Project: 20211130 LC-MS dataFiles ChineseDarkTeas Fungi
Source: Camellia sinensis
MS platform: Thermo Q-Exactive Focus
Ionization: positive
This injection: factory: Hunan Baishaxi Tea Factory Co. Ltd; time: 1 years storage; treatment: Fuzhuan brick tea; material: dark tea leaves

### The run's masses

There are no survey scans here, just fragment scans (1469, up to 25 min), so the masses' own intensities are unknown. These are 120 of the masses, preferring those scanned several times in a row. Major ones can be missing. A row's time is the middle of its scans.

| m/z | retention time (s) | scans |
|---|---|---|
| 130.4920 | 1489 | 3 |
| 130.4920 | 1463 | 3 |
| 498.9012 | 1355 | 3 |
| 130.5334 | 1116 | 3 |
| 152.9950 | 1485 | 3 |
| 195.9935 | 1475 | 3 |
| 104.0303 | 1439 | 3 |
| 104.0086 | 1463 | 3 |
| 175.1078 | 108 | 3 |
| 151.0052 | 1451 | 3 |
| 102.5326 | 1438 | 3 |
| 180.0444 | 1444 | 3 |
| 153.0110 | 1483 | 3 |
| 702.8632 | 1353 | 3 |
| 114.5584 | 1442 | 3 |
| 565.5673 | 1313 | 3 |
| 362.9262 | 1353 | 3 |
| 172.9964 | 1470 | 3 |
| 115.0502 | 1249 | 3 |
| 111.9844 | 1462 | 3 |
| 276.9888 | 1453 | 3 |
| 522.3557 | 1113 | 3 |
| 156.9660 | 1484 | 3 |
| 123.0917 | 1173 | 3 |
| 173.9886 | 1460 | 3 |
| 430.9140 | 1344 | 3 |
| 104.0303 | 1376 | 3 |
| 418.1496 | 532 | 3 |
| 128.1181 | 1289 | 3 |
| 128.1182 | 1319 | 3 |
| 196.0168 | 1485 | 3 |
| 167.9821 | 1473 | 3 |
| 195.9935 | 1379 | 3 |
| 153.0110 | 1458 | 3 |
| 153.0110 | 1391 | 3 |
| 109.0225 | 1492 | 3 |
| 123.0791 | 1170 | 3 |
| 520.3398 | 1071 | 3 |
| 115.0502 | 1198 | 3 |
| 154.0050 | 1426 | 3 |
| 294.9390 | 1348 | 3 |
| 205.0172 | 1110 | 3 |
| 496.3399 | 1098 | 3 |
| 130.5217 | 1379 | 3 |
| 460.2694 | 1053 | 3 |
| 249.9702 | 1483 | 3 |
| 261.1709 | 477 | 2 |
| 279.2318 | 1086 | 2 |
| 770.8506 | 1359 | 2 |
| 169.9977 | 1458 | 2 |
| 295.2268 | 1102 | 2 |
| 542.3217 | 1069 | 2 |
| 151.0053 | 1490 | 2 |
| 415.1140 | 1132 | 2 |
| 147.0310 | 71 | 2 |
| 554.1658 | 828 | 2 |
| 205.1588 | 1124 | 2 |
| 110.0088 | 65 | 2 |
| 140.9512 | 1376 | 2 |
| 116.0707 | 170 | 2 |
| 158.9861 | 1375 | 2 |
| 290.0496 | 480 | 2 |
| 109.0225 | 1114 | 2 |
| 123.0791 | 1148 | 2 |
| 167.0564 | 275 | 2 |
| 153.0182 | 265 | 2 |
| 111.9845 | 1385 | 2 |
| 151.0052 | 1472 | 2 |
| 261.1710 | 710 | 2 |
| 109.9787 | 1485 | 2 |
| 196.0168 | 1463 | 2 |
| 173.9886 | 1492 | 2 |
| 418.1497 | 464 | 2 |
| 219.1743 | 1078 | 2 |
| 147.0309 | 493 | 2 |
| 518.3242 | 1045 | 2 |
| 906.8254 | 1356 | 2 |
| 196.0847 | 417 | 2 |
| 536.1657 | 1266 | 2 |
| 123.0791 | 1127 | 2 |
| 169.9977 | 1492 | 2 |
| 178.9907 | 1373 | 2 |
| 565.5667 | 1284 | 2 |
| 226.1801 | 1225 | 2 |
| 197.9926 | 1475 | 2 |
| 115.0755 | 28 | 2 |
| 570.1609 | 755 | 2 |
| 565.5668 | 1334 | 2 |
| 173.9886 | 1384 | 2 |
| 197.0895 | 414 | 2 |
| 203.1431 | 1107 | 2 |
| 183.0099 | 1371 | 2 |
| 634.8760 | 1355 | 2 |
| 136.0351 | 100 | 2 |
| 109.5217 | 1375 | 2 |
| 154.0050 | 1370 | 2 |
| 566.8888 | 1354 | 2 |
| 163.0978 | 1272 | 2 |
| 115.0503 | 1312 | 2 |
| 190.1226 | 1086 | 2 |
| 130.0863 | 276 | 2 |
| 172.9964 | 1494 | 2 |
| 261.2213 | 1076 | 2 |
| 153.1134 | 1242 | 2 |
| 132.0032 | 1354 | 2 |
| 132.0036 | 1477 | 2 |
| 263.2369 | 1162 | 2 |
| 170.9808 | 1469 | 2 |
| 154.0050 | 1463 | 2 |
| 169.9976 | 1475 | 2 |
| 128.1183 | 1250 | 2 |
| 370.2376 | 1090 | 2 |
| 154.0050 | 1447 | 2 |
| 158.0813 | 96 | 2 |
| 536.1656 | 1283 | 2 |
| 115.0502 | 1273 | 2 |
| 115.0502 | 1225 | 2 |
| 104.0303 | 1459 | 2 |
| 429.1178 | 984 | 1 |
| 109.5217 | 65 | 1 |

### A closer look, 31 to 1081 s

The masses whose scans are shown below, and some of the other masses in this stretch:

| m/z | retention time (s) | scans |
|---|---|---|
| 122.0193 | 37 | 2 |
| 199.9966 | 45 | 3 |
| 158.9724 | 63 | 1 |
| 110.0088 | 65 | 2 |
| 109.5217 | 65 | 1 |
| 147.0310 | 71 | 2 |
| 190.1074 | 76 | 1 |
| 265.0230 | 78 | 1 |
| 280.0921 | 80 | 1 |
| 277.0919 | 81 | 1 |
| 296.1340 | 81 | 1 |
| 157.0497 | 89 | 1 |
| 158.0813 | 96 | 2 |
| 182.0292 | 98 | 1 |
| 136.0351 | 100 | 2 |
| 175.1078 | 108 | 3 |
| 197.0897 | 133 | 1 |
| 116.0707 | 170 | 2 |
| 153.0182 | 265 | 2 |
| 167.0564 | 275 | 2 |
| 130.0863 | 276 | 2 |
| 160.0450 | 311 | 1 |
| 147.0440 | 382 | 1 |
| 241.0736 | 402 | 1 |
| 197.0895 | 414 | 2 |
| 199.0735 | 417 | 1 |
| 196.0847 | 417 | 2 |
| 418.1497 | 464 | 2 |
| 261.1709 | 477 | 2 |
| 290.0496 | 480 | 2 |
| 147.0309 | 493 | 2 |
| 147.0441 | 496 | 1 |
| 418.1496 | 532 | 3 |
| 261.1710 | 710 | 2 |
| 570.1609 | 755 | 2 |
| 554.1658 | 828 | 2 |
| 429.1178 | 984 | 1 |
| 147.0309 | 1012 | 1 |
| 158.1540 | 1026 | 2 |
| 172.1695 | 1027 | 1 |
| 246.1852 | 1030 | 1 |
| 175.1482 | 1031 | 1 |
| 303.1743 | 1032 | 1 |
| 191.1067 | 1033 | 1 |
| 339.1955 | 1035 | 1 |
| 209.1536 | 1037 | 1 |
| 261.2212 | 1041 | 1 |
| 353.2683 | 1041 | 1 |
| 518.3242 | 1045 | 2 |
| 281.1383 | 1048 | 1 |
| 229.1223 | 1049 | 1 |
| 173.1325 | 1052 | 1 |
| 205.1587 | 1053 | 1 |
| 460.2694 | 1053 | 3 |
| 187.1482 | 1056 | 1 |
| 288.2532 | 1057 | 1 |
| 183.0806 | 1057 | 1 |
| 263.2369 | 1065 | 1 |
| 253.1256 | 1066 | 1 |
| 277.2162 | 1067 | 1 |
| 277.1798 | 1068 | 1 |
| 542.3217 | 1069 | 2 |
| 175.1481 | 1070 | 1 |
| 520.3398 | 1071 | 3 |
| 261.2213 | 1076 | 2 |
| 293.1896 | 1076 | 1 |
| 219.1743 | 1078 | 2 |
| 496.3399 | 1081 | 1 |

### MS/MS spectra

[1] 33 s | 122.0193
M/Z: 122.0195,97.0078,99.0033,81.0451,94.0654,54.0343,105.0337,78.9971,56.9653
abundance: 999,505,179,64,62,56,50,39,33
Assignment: No annotation.

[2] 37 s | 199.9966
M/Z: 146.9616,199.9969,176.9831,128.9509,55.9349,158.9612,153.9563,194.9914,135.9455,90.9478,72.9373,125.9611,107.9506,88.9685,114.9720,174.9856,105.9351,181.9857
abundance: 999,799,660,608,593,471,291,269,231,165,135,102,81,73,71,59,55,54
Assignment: Reads as inorganic or metal-containing ion. Estimated probability 0.80.

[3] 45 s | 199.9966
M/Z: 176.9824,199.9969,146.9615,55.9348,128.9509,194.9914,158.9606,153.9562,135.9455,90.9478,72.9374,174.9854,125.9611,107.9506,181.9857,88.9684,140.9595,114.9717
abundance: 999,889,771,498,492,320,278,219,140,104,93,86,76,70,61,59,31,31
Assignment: Reads as inorganic or metal-containing ion. Estimated probability 0.80.

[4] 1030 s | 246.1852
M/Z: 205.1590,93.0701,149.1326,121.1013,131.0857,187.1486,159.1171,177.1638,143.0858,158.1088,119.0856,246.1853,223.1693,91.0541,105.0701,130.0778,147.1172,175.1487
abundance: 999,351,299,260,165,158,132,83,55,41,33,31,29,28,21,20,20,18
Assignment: The ion is C16H24NO+. Estimated probability 0.93.
Assigned peaks:
- 93.0701: C7H9+
- 121.1013: C9H13+
- 131.0857: C10H11+
- 143.0858: C11H11+
- 149.1326: C11H17+ (C5H7NO lost)
- 159.1171: C12H15+ (C4H9NO lost)
- 177.1638: C13H21+ (C3H3NO lost)
- 187.1486: C14H19+ (C2H5NO lost)
- 205.1590: C14H21O+ (C2H3N lost)
- 246.1853: C16H24NO+ (precursor)

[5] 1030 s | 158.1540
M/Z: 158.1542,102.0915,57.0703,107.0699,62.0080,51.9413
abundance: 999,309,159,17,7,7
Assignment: Likely formula C9H19NO ([M+H]+, ion C9H20NO+). Estimated probability 0.94.
Assigned peaks:
- 57.0703: C4H9+
- 102.0915: C5H12NO+ (C4H8 lost)
- 158.1542: C9H20NO+ (precursor)
Ranked candidates for C9H19NO [M+H]+:
- N,N-dibutylformamide, CCCCN(C=O)CCCC 0.35
- N-tert-butyl-2,2-dimethylpropanamide, CC(C)(C)NC(=O)C(C)(C)C 0.08
- something else 0.57

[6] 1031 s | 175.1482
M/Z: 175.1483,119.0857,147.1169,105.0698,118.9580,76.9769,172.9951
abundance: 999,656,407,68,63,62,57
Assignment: The ion is C13H19+. Estimated probability 1.00.
Assigned peaks:
- 105.0698: C8H9+ (C5H10 lost)
- 119.0857: C9H11+ (C4H8 lost)
- 147.1169: C11H15+ (C2H4 lost)
- 175.1483: C13H19+ (precursor)

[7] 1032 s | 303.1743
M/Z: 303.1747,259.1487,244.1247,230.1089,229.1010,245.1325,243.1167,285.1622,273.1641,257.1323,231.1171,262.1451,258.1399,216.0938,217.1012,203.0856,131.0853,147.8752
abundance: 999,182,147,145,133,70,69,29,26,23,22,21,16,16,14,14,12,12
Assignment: The ion is C22H23O+. Estimated probability 0.98.
Assigned peaks:
- 131.0853: C10H11+
- 203.0856: C16H11+
- 217.1012: C17H13+ (C5H10O lost)
- 229.1010: C18H13+ (C4H10O lost)
- 230.1089: C18H14+•
- 231.1171: C18H15+ (C4H8O lost)
- 243.1167: C19H15+ (C3H8O lost)
- 244.1247: C19H16+•
- 245.1325: C19H17+ (C3H6O lost)
- 257.1323: C20H17+ (C2H6O lost)
- 259.1487: C20H19+ (C2H4O lost)
- 273.1641: C21H21+ (CH2O lost)
- 303.1747: C22H23O+ (precursor)

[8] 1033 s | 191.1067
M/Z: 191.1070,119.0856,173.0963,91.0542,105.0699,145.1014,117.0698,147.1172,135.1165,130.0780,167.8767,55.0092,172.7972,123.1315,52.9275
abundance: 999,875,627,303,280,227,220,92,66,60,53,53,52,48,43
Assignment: The ion is C12H15O2+. Estimated probability 1.00.
Assigned peaks:
- 91.0542: C7H7+
- 105.0699: C8H9+ (C4H6O2 lost)
- 117.0698: C9H9+ (C3H6O2 lost)
- 119.0856: C9H11+ (C3H4O2 lost)
- 135.1165: C10H15+ (C2O2 lost)
- 145.1014: C11H13+ (CH2O2 lost)
- 147.1172: C11H15+ (CO2 lost)
- 173.0963: C12H13O+ (H2O lost)
- 191.1070: C12H15O2+ (precursor)

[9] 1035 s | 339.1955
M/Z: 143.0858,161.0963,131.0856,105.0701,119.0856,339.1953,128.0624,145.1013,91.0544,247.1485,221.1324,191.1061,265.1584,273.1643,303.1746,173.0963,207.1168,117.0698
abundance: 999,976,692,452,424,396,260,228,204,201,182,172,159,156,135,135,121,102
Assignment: The ion is C22H27O3+. Estimated probability 0.99. Class: Benzene and substituted derivatives.
Assigned peaks:
- 91.0544: C7H7+
- 105.0701: C8H9+
- 117.0698: C9H9+
- 119.0856: C9H11+
- 128.0624: C10H8+•
- 131.0856: C10H11+
- 143.0858: C11H11+
- 145.1013: C11H13+
- 161.0963: C11H13O+
- 173.0963: C12H13O+
- 191.1061: C12H15O2+
- 207.1168: C16H15+
- 221.1324: C17H17+
- 247.1485: C19H19+ (C3H8O3 lost)
- 265.1584: C19H21O+ (C3H6O2 lost)
- 273.1643: C21H21+
- 303.1746: C22H23O+ (2 H2O lost)
- 339.1953: C22H27O3+ (precursor)

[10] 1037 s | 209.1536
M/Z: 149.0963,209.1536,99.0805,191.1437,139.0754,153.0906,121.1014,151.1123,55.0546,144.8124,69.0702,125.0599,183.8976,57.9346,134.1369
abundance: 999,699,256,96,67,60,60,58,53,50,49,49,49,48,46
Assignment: The ion is C13H21O2+. Estimated probability 1.00.
Assigned peaks:
- 55.0546: C4H7+
- 69.0702: C5H9+
- 99.0805: C6H11O+
- 121.1014: C9H13+ (C4H8O2 lost)
- 125.0599: C7H9O2+ (C6H12 lost)
- 139.0754: C8H11O2+ (C5H10 lost)
- 149.0963: C10H13O+ (C3H8O lost)
- 151.1123: C10H15O+ (C3H6O lost)
- 153.0906: C9H13O2+ (C4H8 lost)
- 191.1437: C13H19O+ (H2O lost)
- 209.1536: C13H21O2+ (precursor)

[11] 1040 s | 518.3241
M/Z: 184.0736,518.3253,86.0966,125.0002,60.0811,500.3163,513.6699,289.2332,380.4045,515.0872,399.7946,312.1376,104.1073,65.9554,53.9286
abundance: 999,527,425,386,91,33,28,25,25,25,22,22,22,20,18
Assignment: Level 3: LPC 18:3 | C26H48NO7P | [M+H]+. The chain is known only by its carbons and double bonds.
Assigned peaks:
- 60.0811: C3H10N+
- 86.0966: C5H12N+
- 125.0002: C2H6O4P+
- 184.0736: C5H15NO4P+
- 518.3253: C26H49NO7P+ (precursor)

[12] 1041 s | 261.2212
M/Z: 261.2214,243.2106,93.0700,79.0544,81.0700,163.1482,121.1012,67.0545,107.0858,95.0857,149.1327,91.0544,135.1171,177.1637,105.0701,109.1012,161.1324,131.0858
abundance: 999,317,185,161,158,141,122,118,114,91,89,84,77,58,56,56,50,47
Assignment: The ion is C18H29O+. Estimated probability 1.00.
Assigned peaks:
- 67.0545: C5H7+
- 79.0544: C6H7+
- 81.0700: C6H9+
- 91.0544: C7H7+
- 93.0700: C7H9+
- 95.0857: C7H11+
- 105.0701: C8H9+
- 107.0858: C8H11+
- 109.1012: C8H13+
- 121.1012: C9H13+
- 131.0858: C10H11+
- 135.1171: C10H15+
- 149.1327: C11H17+
- 161.1324: C12H17+
- 163.1482: C12H19+ (C6H10O lost)
- 177.1637: C13H21+ (C5H8O lost)
- 243.2106: C18H27+ (H2O lost)
- 261.2214: C18H29O+ (precursor)

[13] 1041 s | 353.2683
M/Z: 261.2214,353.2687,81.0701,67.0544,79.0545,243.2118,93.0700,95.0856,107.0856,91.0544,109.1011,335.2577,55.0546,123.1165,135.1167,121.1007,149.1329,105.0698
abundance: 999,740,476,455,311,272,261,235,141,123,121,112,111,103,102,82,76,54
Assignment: The ion is C21H37O4+. Estimated probability 1.00. Class: Fatty Acyls.
Assigned peaks:
- 55.0546: C4H7+
- 67.0544: C5H7+
- 79.0545: C6H7+
- 81.0701: C6H9+
- 91.0544: C7H7+
- 93.0700: C7H9+
- 95.0856: C7H11+
- 105.0698: C8H9+
- 107.0856: C8H11+
- 109.1011: C8H13+
- 121.1007: C9H13+
- 123.1165: C9H15+
- 135.1167: C10H15+
- 149.1329: C11H17+
- 243.2118: C18H27+
- 261.2214: C18H29O+ (C3H8O3 lost)
- 335.2577: C21H35O3+ (H2O lost)
- 353.2687: C21H37O4+ (precursor)

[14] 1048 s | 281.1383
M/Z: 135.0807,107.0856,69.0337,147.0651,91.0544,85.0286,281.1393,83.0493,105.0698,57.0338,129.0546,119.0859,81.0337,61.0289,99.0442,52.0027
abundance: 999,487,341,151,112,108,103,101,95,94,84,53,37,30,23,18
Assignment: The ion is C15H21O5+. Estimated probability 1.00.
Assigned peaks:
- 57.0338: C3H5O+
- 69.0337: C4H5O+
- 83.0493: C5H7O+
- 85.0286: C4H5O2+
- 91.0544: C7H7+
- 105.0698: C8H9+
- 107.0856: C8H11+
- 119.0859: C9H11+
- 129.0546: C6H9O3+
- 135.0807: C9H11O+
- 147.0651: C6H11O4+
- 281.1393: C15H21O5+ (precursor)
Ranked candidates for C15H22O6 [M+H-H2O]+:
- Cc1ccc(C2OC(CO)C(O)C(C(O)CO)O2)cc1C 0.27
- Cc1ccc(C2OCC(O)C(C(O)C(O)CO)O2)cc1C 0.09
- Cc1ccc(C2OCC(O)C(C(O)C(O)CO)O2)c(C)c1 0.07
- something else 0.57

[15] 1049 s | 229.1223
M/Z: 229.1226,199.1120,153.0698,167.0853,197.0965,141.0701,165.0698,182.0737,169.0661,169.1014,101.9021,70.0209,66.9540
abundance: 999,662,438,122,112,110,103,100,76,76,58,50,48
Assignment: The ion is C15H17O2+. Estimated probability 1.00.
Assigned peaks:
- 141.0701: C11H9+ (C4H8O2 lost)
- 153.0698: C12H9+ (C3H8O2 lost)
- 165.0698: C13H9+
- 167.0853: C13H11+ (C2H6O2 lost)
- 169.1014: C13H13+ (C2H4O2 lost)
- 182.0737: C13H10O+•
- 197.0965: C14H13O+ (CH4O lost)
- 199.1120: C14H15O+ (CH2O lost)
- 229.1226: C15H17O2+ (precursor)

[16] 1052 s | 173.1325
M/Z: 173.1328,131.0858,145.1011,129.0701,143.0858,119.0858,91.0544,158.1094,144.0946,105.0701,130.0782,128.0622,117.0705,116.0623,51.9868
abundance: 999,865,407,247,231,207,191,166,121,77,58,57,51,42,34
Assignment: The ion is C13H17+. Estimated probability 1.00.
Assigned peaks:
- 91.0544: C7H7+ (C6H10 lost)
- 105.0701: C8H9+ (C5H8 lost)
- 117.0705: C9H9+ (C4H8 lost)
- 119.0858: C9H11+ (C4H6 lost)
- 129.0701: C10H9+ (C3H8 lost)
- 131.0858: C10H11+ (C3H6 lost)
- 143.0858: C11H11+ (C2H6 lost)
- 145.1011: C11H13+ (C2H4 lost)
- 158.1094: C12H14+•
- 173.1328: C13H17+ (precursor)

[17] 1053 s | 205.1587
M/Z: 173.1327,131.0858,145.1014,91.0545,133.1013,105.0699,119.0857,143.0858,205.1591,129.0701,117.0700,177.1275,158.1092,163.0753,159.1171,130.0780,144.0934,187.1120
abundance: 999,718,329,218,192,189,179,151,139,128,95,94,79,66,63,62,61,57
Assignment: The ion is C14H21O+. Estimated probability 1.00.
Assigned peaks:
- 91.0545: C7H7+
- 105.0699: C8H9+
- 117.0700: C9H9+ (C5H12O lost)
- 119.0857: C9H11+ (C5H10O lost)
- 131.0858: C10H11+ (C4H10O lost)
- 133.1013: C10H13+ (C4H8O lost)
- 143.0858: C11H11+
- 145.1014: C11H13+ (C3H8O lost)
- 159.1171: C12H15+ (C2H6O lost)
- 173.1327: C13H17+ (CH4O lost)
- 177.1275: C12H17O+ (C2H4 lost)
- 205.1591: C14H21O+ (precursor)

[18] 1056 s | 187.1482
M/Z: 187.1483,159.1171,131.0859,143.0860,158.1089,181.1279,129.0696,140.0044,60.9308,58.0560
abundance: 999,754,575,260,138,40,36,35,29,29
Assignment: The ion is C14H19+. Estimated probability 0.99.
Assigned peaks:
- 129.0696: C10H9+ (C4H10 lost)
- 131.0859: C10H11+ (C4H8 lost)
- 143.0860: C11H11+ (C3H8 lost)
- 158.1089: C12H14+•
- 159.1171: C12H15+ (C2H4 lost)
- 187.1483: C14H19+ (precursor)

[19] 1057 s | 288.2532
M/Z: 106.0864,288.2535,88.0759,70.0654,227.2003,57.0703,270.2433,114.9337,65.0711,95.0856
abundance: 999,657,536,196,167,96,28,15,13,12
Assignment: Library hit: Lauryl diethanolamide; C16H33NO3; [M+H]+; OCCN(CCO)C(=O)CCCCCCCCCCC. Chain, branch and double-bond positions are not determined. Class: Lipids and lipid-like molecules > Fatty Acyls.
Assigned peaks:
- 57.0703: C4H9+
- 70.0654: C4H8N+
- 88.0759: C4H10NO+
- 95.0856: C7H11+
- 106.0864: C4H12NO2+
- 227.2003: C14H27O2+ (C2H7NO lost)
- 270.2433: C16H32NO2+ (H2O lost)
- 288.2535: C16H34NO3+ (precursor)

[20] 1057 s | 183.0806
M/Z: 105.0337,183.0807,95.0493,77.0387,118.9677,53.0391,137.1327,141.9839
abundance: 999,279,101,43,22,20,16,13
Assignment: The ion is C13H11O+. Estimated probability 1.00. Class: Benzene and substituted derivatives.
Assigned peaks:
- 77.0387: C6H5+
- 95.0493: C6H7O+ (C7H4 lost)
- 105.0337: C7H5O+ (C6H6 lost)
- 183.0807: C13H11O+ (precursor)

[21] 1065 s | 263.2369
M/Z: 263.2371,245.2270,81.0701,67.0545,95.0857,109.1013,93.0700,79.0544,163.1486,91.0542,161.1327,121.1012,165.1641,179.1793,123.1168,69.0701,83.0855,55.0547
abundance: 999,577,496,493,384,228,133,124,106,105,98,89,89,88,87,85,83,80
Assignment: The ion is C18H31O+. Estimated probability 1.00. Class: Fatty Acyls.
Assigned peaks:
- 55.0547: C4H7+
- 67.0545: C5H7+
- 69.0701: C5H9+
- 79.0544: C6H7+
- 81.0701: C6H9+
- 83.0855: C6H11+
- 91.0542: C7H7+
- 93.0700: C7H9+
- 95.0857: C7H11+
- 109.1013: C8H13+
- 121.1012: C9H13+
- 123.1168: C9H15+
- 161.1327: C12H17+
- 163.1486: C12H19+
- 165.1641: C12H21+ (C6H10O lost)
- 179.1793: C13H23+ (C5H8O lost)
- 245.2270: C18H29+ (H2O lost)
- 263.2371: C18H31O+ (precursor)

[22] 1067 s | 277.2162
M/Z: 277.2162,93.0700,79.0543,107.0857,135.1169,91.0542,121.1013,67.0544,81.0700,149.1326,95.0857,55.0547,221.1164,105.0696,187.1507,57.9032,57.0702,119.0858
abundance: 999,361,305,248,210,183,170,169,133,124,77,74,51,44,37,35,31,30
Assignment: The ion is C18H29O2+. Estimated probability 1.00. Class: Fatty Acyls.
Assigned peaks:
- 55.0547: C4H7+
- 57.0702: C4H9+
- 67.0544: C5H7+
- 79.0543: C6H7+
- 81.0700: C6H9+
- 91.0542: C7H7+
- 93.0700: C7H9+
- 95.0857: C7H11+
- 105.0696: C8H9+
- 107.0857: C8H11+
- 119.0858: C9H11+
- 121.1013: C9H13+
- 135.1169: C10H15+
- 149.1326: C11H17+
- 277.2162: C18H29O2+ (precursor)

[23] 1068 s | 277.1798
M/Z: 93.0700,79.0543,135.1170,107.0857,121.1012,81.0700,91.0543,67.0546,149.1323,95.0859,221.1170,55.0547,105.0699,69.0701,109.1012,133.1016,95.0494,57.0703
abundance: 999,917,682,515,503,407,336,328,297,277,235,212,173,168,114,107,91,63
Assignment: The ion is C17H25O3+. Estimated probability 1.00.
Assigned peaks:
- 55.0547: C4H7+
- 57.0703: C4H9+
- 67.0546: C5H7+
- 69.0701: C5H9+
- 79.0543: C6H7+
- 81.0700: C6H9+
- 91.0543: C7H7+
- 93.0700: C7H9+
- 95.0494: C6H7O+
- 95.0859: C7H11+
- 105.0699: C8H9+
- 107.0857: C8H11+
- 109.1012: C8H13+
- 121.1012: C9H13+
- 133.1016: C10H13+
- 135.1170: C10H15+
- 149.1323: C11H17+
- 221.1170: C13H17O3+ (C4H8 lost)

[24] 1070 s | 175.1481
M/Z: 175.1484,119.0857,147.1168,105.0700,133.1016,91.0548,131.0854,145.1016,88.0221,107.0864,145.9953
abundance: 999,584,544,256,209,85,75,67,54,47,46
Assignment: The ion is C13H19+. Estimated probability 1.00.
Assigned peaks:
- 91.0548: C7H7+ (C6H12 lost)
- 105.0700: C8H9+ (C5H10 lost)
- 107.0864: C8H11+ (C5H8 lost)
- 119.0857: C9H11+ (C4H8 lost)
- 131.0854: C10H11+ (C3H8 lost)
- 133.1016: C10H13+ (C3H6 lost)
- 145.1016: C11H13+ (C2H6 lost)
- 147.1168: C11H15+ (C2H4 lost)
- 175.1484: C13H19+ (precursor)
Ranked candidates for C13H20O [M+H-H2O]+:
- 2,5,5-trimethyl-1,3,6,7-tetrahydronaphthalen-2-ol, CC1(O)CC=C2C(=CCCC2(C)C)C1 0.12
- CC1=CC2=CC(O)CC(C)(C)C2CC1 (in silico) 0.03
- something else 0.85

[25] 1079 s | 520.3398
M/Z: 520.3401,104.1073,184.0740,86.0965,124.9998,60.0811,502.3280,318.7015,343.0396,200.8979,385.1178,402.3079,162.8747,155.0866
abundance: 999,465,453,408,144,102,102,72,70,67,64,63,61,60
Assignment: Lipid: LPC 18:2 (C26H50NO7P, [M+H]+). The chain is known only by its carbons and double bonds.
Assigned peaks:
- 60.0811: C3H10N+
- 86.0965: C5H12N+
- 104.1073: C5H14NO+
- 124.9998: C2H6O4P+
- 155.0866: C12H11+
- 184.0740: C5H15NO4P+
- 520.3401: C26H51NO7P+ (precursor)

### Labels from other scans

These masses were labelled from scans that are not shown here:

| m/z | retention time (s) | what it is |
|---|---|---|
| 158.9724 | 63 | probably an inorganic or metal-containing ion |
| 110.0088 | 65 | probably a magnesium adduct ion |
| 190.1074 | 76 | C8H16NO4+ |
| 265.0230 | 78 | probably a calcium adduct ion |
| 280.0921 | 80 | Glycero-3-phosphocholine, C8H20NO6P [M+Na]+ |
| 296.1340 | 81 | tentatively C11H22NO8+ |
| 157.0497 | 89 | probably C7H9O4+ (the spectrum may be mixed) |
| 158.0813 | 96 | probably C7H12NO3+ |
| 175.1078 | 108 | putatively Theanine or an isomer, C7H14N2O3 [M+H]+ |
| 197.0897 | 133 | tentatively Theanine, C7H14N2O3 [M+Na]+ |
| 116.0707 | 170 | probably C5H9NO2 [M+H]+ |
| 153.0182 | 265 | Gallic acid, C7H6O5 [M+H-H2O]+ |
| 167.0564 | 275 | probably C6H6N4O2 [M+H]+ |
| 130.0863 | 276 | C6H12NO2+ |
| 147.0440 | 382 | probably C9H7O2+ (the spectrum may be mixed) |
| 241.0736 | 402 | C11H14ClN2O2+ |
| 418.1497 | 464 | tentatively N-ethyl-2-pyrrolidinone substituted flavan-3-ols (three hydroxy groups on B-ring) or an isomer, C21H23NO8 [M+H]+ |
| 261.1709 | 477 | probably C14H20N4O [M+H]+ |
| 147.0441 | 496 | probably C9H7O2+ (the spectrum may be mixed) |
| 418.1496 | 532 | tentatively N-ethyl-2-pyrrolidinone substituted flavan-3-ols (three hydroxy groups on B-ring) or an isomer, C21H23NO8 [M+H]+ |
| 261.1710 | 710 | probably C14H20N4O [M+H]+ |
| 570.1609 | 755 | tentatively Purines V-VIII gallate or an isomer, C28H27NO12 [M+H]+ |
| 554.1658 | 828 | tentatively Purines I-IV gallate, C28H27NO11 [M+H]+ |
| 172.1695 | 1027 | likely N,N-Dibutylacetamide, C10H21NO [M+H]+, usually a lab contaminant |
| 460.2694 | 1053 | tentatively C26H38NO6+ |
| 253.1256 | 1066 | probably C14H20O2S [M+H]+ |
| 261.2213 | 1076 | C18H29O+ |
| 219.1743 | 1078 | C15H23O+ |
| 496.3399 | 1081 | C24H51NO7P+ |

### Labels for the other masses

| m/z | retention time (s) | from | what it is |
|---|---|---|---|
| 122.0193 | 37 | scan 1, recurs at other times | unassigned (perhaps background, or a peak's tail) |
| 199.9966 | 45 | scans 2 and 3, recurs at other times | probably an inorganic or metal-containing ion (perhaps background, or a peak's tail) |
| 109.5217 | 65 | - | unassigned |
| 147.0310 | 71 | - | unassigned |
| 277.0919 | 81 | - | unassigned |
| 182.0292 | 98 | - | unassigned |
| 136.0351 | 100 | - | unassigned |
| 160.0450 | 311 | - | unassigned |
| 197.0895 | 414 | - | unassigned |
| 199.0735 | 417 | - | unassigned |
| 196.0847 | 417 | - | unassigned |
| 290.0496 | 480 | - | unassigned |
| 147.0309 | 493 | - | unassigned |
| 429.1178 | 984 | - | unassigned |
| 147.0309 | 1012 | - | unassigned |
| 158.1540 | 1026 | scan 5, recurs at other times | probably C9H19NO [M+H]+ (perhaps background, or a peak's tail) |
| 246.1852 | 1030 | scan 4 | C16H24NO+ |
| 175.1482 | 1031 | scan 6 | C13H19+ |
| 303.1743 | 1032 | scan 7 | C22H23O+ |
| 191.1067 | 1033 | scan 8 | C12H15O2+ |
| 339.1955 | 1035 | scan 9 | C22H27O3+ |
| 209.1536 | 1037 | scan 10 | C13H21O2+ |
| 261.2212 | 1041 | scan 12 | C18H29O+ |
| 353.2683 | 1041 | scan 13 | C21H37O4+ |
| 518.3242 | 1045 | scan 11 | LPC 18:3, C26H48NO7P [M+H]+ |
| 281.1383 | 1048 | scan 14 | C15H21O5+ |
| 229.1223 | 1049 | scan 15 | C15H17O2+ |
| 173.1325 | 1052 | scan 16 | C13H17+ |
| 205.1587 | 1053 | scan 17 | C14H21O+ |
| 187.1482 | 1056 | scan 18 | C14H19+ |
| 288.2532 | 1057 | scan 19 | putatively Lauryl diethanolamide or an isomer, C16H33NO3 [M+H]+, usually a lab contaminant |
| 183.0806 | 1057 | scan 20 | C13H11O+ |
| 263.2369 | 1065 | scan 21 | C18H31O+ |
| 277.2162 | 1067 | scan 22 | C18H29O2+ |
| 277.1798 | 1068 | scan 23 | C17H25O3+ |
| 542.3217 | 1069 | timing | probably [M+Na]+ of the molecule that gives 520.3398 (LPC 18:2) |
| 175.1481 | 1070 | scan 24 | C13H19+ |
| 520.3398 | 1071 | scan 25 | LPC 18:2, C26H50NO7P [M+H]+ |
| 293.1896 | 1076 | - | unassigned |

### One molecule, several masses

- At 1071 s, 2 masses probably come from one molecule, LPC 18:2 (C26H50NO7P): 520.3398 [M+H]+ and 542.3217 [M+Na]+.